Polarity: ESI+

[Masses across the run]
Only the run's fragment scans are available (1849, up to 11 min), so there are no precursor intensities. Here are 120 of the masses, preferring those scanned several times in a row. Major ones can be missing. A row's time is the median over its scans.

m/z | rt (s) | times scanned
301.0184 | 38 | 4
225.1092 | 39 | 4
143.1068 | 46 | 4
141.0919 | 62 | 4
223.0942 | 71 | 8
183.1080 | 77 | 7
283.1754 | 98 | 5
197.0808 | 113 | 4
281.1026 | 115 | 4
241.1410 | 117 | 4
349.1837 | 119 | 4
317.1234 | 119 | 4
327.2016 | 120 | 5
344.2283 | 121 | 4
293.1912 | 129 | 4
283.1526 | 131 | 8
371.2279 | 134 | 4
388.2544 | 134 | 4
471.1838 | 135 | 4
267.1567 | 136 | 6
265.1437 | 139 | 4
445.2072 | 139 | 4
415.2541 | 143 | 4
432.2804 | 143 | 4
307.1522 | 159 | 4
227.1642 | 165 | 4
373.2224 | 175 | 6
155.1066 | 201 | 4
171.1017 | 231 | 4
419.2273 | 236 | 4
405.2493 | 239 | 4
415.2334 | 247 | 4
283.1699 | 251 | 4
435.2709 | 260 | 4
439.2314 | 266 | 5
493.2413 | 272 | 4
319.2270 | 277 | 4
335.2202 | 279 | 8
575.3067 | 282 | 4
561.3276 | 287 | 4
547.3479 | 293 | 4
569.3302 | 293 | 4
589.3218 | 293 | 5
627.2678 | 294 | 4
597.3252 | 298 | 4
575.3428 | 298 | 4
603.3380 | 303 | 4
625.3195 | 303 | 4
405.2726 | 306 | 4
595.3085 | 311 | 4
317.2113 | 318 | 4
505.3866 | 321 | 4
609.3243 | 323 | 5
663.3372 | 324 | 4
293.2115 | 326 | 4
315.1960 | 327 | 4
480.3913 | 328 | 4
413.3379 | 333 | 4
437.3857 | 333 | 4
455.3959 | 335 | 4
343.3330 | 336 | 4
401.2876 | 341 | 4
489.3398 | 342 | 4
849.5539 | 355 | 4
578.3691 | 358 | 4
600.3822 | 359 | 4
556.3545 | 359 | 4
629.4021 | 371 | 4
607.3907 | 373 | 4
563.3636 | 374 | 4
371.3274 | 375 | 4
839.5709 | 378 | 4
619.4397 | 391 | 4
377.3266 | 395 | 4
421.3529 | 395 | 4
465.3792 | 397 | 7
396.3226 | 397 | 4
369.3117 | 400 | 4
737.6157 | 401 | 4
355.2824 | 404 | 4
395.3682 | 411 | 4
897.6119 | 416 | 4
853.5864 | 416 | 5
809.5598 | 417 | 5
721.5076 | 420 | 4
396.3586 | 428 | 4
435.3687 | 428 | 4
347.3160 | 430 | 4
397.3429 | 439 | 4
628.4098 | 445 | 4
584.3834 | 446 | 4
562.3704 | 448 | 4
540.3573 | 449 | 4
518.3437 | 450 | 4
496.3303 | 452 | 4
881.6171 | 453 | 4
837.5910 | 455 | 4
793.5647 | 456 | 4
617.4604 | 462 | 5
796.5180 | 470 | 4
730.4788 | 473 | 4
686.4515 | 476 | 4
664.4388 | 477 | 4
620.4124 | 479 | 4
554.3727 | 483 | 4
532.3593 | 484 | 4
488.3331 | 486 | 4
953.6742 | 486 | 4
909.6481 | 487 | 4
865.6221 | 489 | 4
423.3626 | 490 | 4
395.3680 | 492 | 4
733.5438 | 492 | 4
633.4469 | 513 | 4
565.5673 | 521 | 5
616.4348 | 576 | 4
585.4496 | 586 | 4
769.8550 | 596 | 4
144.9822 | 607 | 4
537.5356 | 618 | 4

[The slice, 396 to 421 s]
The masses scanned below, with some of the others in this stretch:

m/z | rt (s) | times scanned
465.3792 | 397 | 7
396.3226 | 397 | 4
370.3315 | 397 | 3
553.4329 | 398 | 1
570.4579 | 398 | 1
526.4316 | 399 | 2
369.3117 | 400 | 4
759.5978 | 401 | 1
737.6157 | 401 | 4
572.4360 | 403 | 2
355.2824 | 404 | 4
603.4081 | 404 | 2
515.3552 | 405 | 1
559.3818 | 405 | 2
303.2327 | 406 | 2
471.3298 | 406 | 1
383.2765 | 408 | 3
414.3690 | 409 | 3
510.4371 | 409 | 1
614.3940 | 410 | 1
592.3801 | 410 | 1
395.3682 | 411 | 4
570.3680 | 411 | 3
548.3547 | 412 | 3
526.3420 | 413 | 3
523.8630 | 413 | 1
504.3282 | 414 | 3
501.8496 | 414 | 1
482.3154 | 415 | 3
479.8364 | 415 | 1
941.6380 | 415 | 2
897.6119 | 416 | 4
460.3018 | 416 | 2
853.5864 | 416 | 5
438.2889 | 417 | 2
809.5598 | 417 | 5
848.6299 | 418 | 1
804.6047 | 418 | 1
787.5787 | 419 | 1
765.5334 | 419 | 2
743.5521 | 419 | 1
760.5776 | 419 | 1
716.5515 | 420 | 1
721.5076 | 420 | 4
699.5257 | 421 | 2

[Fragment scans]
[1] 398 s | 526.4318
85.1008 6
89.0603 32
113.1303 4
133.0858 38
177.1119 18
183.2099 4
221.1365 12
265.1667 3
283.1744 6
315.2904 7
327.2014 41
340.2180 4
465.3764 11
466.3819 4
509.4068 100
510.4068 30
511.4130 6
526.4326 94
Likely formula C27H56O8 ([M+NH4]+, ion C27H60NO8+).

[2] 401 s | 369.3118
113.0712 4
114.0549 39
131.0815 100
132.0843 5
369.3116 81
Likely formula C21H40N2O3 ([M+H]+, ion C21H41N2O3+). (p = 0.79).
Fragment ions: 369.3116 = precursor | 131.0815 = C5H11N2O2+ | 114.0549 = C5H8NO2+ | 113.0712 = C5H9N2O+
Candidates for C21H40N2O3 [M+H]+, with the chance of each: CCCCCCCCCCCCCCCC(=O)NCCN1CCOC1=O (in silico) (19%) | not listed (81%)

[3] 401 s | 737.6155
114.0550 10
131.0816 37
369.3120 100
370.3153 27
Comes out with scan 2, and together they fit one molecule, C21H40N2O3, as [M+H]+ there and [2M+H]+ here. That would make the ion C42H81N4O6+.
Fragment ions: 369.3120 = C21H41N2O3+ | 131.0816 = C5H11N2O2+ | 114.0550 = C5H8NO2+

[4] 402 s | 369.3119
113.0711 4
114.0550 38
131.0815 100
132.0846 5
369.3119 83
Likely formula C21H40N2O3 ([M+H]+, ion C21H41N2O3+). (p = 0.79).
Fragment ions: 369.3119 = precursor | 131.0815 = C5H11N2O2+ | 114.0550 = C5H8NO2+ | 113.0711 = C5H9N2O+
Candidates for C21H40N2O3 [M+H]+, with the chance of each: CCCCCCCCCCCCCCCC(=O)NCCN1CCOC1=O (in silico) (19%) | not listed (81%)

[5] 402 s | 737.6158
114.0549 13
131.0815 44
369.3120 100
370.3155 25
Elutes with scan 2, and the two masses fit one molecule, C21H40N2O3, as [M+H]+ there and [2M+H]+ here. So this ion is probably C42H81N4O6+.
Fragment ions: 369.3120 = C21H41N2O3+ | 131.0815 = C5H11N2O2+ | 114.0549 = C5H8NO2+

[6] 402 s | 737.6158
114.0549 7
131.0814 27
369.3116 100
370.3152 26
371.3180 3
Comes out with scan 2, and the two masses fit one molecule, C21H40N2O3, as [M+H]+ there and [2M+H]+ here. That would make the ion C42H81N4O6+.
Fragment ions: 369.3116 = C21H41N2O3+ | 131.0814 = C5H11N2O2+ | 114.0549 = C5H8NO2+

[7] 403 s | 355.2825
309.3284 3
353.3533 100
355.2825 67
Ion formula probably C21H39O4+. This scan alone may not settle the call.

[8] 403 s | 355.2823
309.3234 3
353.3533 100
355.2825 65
Ion formula probably C21H39O4+. This scan alone may not settle the call. Much of the strong signal is not assigned to this ion.

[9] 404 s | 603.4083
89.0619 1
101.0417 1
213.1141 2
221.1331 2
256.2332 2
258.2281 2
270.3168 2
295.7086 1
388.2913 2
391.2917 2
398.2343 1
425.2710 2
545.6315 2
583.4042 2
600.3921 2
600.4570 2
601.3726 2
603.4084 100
Ion formula probably C30H60NaO10+. Another ion of the same compound would help confirm this.

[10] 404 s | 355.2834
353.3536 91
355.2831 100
Ion formula probably C21H39O4+. This scan alone may not settle the call.

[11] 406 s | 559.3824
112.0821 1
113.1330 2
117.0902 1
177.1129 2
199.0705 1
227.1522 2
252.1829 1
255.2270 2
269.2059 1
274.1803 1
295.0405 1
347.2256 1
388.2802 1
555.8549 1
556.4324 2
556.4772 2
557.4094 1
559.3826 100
Ion formula probably C28H56NaO9+. This scan alone may not settle the call.

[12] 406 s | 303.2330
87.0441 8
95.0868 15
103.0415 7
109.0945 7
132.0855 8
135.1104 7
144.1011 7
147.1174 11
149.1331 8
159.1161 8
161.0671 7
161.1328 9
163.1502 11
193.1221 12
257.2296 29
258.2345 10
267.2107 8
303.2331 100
Ion formula probably C20H31O2+.

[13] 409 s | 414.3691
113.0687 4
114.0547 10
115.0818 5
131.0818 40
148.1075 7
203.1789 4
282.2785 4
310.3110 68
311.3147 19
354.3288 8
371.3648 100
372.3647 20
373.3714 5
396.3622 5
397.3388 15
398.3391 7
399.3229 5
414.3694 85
The ion is C23H48N3O3+. This scan alone may not settle the call.

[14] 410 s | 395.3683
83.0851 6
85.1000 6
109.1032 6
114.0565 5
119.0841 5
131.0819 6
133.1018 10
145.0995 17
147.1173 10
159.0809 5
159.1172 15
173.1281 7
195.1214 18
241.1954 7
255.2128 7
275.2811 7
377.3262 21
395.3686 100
The ion is C29H47+. This scan alone may not settle the call.

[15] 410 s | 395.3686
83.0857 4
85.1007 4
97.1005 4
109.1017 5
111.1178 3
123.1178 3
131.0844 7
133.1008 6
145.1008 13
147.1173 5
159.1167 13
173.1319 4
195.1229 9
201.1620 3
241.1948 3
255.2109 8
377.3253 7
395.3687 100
Ion formula probably C29H47+. This scan alone may not settle the call. (p = 0.83).
Fragment ions: 395.3687 = precursor | 255.2109 = C19H27+ | 241.1948 = C18H25+ | 173.1319 = C13H17+ | 159.1167 = C12H15+ | 147.1173 = C11H15+ | 145.1008 = C11H13+ | 133.1008 = C10H13+ | 131.0844 = C10H11+ | 109.1017 = C8H13+ | 97.1005 = C7H13+ | 85.1007 = C6H13+ | 83.0857 = C6H11+

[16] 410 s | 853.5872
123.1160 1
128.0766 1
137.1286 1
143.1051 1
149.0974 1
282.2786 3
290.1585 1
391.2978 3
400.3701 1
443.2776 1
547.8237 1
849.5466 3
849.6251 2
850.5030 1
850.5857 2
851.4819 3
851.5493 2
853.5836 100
Ion formula probably C42H86NaO15+. Another ion of the same compound would help confirm this.

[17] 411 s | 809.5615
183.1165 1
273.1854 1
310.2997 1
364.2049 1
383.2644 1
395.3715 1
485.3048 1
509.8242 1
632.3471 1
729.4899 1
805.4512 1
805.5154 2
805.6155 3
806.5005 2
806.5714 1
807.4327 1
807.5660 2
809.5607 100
Ion formula probably C40H82NaO14+. Another ion of the same compound would help confirm this.

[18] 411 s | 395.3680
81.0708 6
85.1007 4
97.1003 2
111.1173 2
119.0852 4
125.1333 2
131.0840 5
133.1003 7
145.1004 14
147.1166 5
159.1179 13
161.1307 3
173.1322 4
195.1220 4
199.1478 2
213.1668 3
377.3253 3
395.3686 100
Ion formula probably C29H47+. (p = 0.88). Class: Steroids and steroid derivatives.
Fragment ions: 395.3686 = precursor | 199.1478 = C15H19+ | 173.1322 = C13H17+ | 147.1166 = C11H15+ | 145.1004 = C11H13+ | 133.1003 = C10H13+ | 119.0852 = C9H11+ | 111.1173 = C8H15+ | 97.1003 = C7H13+ | 85.1007 = C6H13+
Candidates, with the chance of each: Ikshusterol, CCC(CCC(C)C1CCC2C3C(O)C=C4CC(O)CCC4(C)C3CCC12C)C(C)C as [M+H-2H2O]+ (19%) | Stigmast-4-ene-3,6-diol, CCC(CCC(C)C1CCC2C3CC(O)C4=CC(O)CCC4(C)C3CCC12C)C(C)C as [M+H-2H2O]+ (4%) | CCC(CCC(C)C1CCC2C3C=CC4=CC=CCC4(C)C3CCC12C)C(C)C as [M+H]+ (4%) | not listed (73%)

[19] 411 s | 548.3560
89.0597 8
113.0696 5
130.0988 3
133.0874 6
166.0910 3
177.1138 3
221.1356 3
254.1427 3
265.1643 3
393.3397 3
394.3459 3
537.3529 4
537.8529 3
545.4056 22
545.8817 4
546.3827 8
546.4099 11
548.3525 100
Fragments with one fitting formula: 89.0597 C4H9O2+. Commonly read as 89.0597 (polyethylene glycol unit), though other structures fit. Formula: undetermined. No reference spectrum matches.

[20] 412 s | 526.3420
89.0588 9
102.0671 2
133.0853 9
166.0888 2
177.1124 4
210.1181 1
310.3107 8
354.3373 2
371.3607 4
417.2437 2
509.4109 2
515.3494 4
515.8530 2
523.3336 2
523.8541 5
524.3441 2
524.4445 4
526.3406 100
Fragments with one fitting formula: 89.0588 C4H9O2+. Commonly read as 89.0588 (polyethylene glycol unit), though other structures fit. Formula: undetermined. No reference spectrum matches.

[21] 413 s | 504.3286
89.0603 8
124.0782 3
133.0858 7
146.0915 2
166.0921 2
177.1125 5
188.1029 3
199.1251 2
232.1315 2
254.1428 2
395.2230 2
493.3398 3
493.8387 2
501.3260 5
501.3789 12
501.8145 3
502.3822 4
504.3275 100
Fragments with one fitting formula: 146.0915 C5H12N3O2+, 133.0858 C6H13O3+. Commonly read as 133.0858 (polyethylene glycol unit), though other structures fit. Formula: undetermined. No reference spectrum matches.

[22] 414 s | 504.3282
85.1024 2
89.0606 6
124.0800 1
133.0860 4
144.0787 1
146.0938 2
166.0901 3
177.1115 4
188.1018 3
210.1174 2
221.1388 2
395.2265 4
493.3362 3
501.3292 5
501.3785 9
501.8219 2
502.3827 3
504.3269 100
Fragments with one fitting formula: 133.0860 C6H13O3+. Commonly read as 133.0860 (polyethylene glycol unit), though other structures fit. Formula: undetermined. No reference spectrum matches.

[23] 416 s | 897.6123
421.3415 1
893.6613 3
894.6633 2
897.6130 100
Ion formula probably C44H90NaO16+. Another ion of the same compound would help confirm this.

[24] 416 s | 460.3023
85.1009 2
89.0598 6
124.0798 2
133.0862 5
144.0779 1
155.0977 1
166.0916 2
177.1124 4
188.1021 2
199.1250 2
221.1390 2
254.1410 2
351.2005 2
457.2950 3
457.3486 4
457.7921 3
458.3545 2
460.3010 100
Fragments with one fitting formula: 133.0862 C6H13O3+, 89.0598 C4H9O2+, 85.1009 C6H13+. Commonly read as 133.0862 (polyethylene glycol unit), 89.0598 (polyethylene glycol unit), though other structures fit. Formula: undetermined. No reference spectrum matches.

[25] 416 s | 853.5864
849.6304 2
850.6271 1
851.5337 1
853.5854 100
Ion formula probably C42H86NaO15+. Another ion of the same compound would help confirm this.

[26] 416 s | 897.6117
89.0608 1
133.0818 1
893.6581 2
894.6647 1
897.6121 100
Ion formula probably C44H90NaO16+. Another ion of the same compound would help confirm this.

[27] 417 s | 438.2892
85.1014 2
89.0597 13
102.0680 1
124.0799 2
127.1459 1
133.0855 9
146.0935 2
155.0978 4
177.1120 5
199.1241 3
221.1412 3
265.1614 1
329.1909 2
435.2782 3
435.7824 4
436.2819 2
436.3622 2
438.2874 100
Fragments with one fitting formula: 133.0855 C6H13O3+, 89.0597 C4H9O2+, 85.1014 C6H13+. Commonly read as 133.0855 (polyethylene glycol unit), 89.0597 (polyethylene glycol unit), though other structures fit. Formula: undetermined. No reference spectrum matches.

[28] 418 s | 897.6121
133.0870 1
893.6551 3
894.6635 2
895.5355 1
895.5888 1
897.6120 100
Ion formula probably C44H90NaO16+. Another ion of the same compound would help confirm this.

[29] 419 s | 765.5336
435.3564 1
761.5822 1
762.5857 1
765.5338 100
Ion formula probably C38H78NaO13+. Another ion of the same compound would help confirm this.

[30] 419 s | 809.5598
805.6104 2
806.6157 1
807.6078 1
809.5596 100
Ion formula probably C40H82NaO14+. Another ion of the same compound would help confirm this.

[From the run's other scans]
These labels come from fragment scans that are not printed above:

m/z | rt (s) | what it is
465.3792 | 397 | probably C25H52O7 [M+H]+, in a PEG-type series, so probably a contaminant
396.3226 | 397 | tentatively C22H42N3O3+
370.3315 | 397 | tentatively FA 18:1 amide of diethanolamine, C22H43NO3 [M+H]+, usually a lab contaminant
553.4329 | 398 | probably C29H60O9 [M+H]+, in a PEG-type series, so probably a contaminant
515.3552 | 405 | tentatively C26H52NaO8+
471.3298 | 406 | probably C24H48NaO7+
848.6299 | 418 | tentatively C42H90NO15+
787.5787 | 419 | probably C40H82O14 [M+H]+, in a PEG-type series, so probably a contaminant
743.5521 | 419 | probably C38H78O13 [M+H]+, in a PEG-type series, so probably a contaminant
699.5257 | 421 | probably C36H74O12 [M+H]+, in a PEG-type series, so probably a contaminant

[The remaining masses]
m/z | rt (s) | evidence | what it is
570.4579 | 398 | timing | probably [M+NH4]+ of the molecule that gives 553.4329 (C29H60O9), in a PEG-type series, so probably a contaminant
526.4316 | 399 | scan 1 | probably C27H56O8 [M+NH4]+
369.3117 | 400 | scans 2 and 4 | probably C21H40N2O3 [M+H]+
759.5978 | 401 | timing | probably [2M+Na]+ of the molecule that gives 369.3117 (C21H40N2O3)
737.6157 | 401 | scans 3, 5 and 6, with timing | probably [2M+H]+ of the molecule that gives 369.3117 (C21H40N2O3)
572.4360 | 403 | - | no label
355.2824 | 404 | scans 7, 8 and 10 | tentatively C21H39O4+
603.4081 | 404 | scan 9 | tentatively C30H60NaO10+
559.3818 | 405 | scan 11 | tentatively C28H56NaO9+
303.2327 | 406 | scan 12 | tentatively C20H31O2+
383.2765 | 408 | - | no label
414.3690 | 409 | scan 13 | probably C23H48N3O3+
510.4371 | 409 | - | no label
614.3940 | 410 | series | probably an ethoxylated polymer, one of a series with steps of C2H4O
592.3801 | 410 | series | probably an ethoxylated polymer, one of a series with steps of C2H4O
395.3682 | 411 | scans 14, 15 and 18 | probably C29H47+
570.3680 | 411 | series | probably an ethoxylated polymer, one of a series with steps of C2H4O
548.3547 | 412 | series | probably an ethoxylated polymer, one of a series with steps of C2H4O
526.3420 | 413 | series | probably an ethoxylated polymer, one of a series with steps of C2H4O
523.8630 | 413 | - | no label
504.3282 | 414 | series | probably an ethoxylated polymer, one of a series with steps of C2H4O
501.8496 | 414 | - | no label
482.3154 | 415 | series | probably an ethoxylated polymer, one of a series with steps of C2H4O
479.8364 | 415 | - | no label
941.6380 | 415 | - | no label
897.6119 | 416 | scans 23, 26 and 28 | tentatively C44H90NaO16+
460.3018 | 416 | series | probably an ethoxylated polymer, one of a series with steps of C2H4O
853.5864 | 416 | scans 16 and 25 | tentatively C42H86NaO15+
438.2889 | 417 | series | probably an ethoxylated polymer, one of a series with steps of C2H4O
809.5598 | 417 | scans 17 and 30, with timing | probably [M+Na]+ of the molecule that gives 787.5787 (C40H82O14), in a PEG-type series, so probably a contaminant
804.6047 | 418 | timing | probably [M+NH4]+ of the molecule that gives 787.5787 (C40H82O14), in a PEG-type series, so probably a contaminant
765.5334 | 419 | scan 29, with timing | probably [M+Na]+ of the molecule that gives 743.5521 (C38H78O13), in a PEG-type series, so probably a contaminant
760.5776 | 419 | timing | probably [M+NH4]+ of the molecule that gives 743.5521 (C38H78O13), in a PEG-type series, so probably a contaminant
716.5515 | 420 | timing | probably [M+NH4]+ of the molecule that gives 699.5257 (C36H74O12), in a PEG-type series, so probably a contaminant
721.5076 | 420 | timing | probably [M+Na]+ of the molecule that gives 699.5257 (C36H74O12), in a PEG-type series, so probably a contaminant

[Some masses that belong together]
- At 398 s, 2 masses probably come from one molecule, C29H60O9, in a PEG-type series, so probably a contaminant: 553.4329 [M+H]+ and 570.4579 [M+NH4]+.
- At 400 s, 3 masses probably come from one molecule, C21H40N2O3: 369.3117 [M+H]+, 737.6157 [2M+H]+ and 759.5978 [2M+Na]+.
- At 419 s, 3 masses probably come from one molecule, C40H82O14, in a PEG-type series, so probably a contaminant: 787.5787 [M+H]+, 809.5598 [M+Na]+ and 804.6047 [M+NH4]+.
- At 419 s, 3 masses probably come from one molecule, C38H78O13, in a PEG-type series, so probably a contaminant: 743.5521 [M+H]+, 765.5334 [M+Na]+ and 760.5776 [M+NH4]+.
- At 421 s, 3 masses probably come from one molecule, C36H74O12, in a PEG-type series, so probably a contaminant: 699.5257 [M+H]+, 721.5076 [M+Na]+ and 716.5515 [M+NH4]+.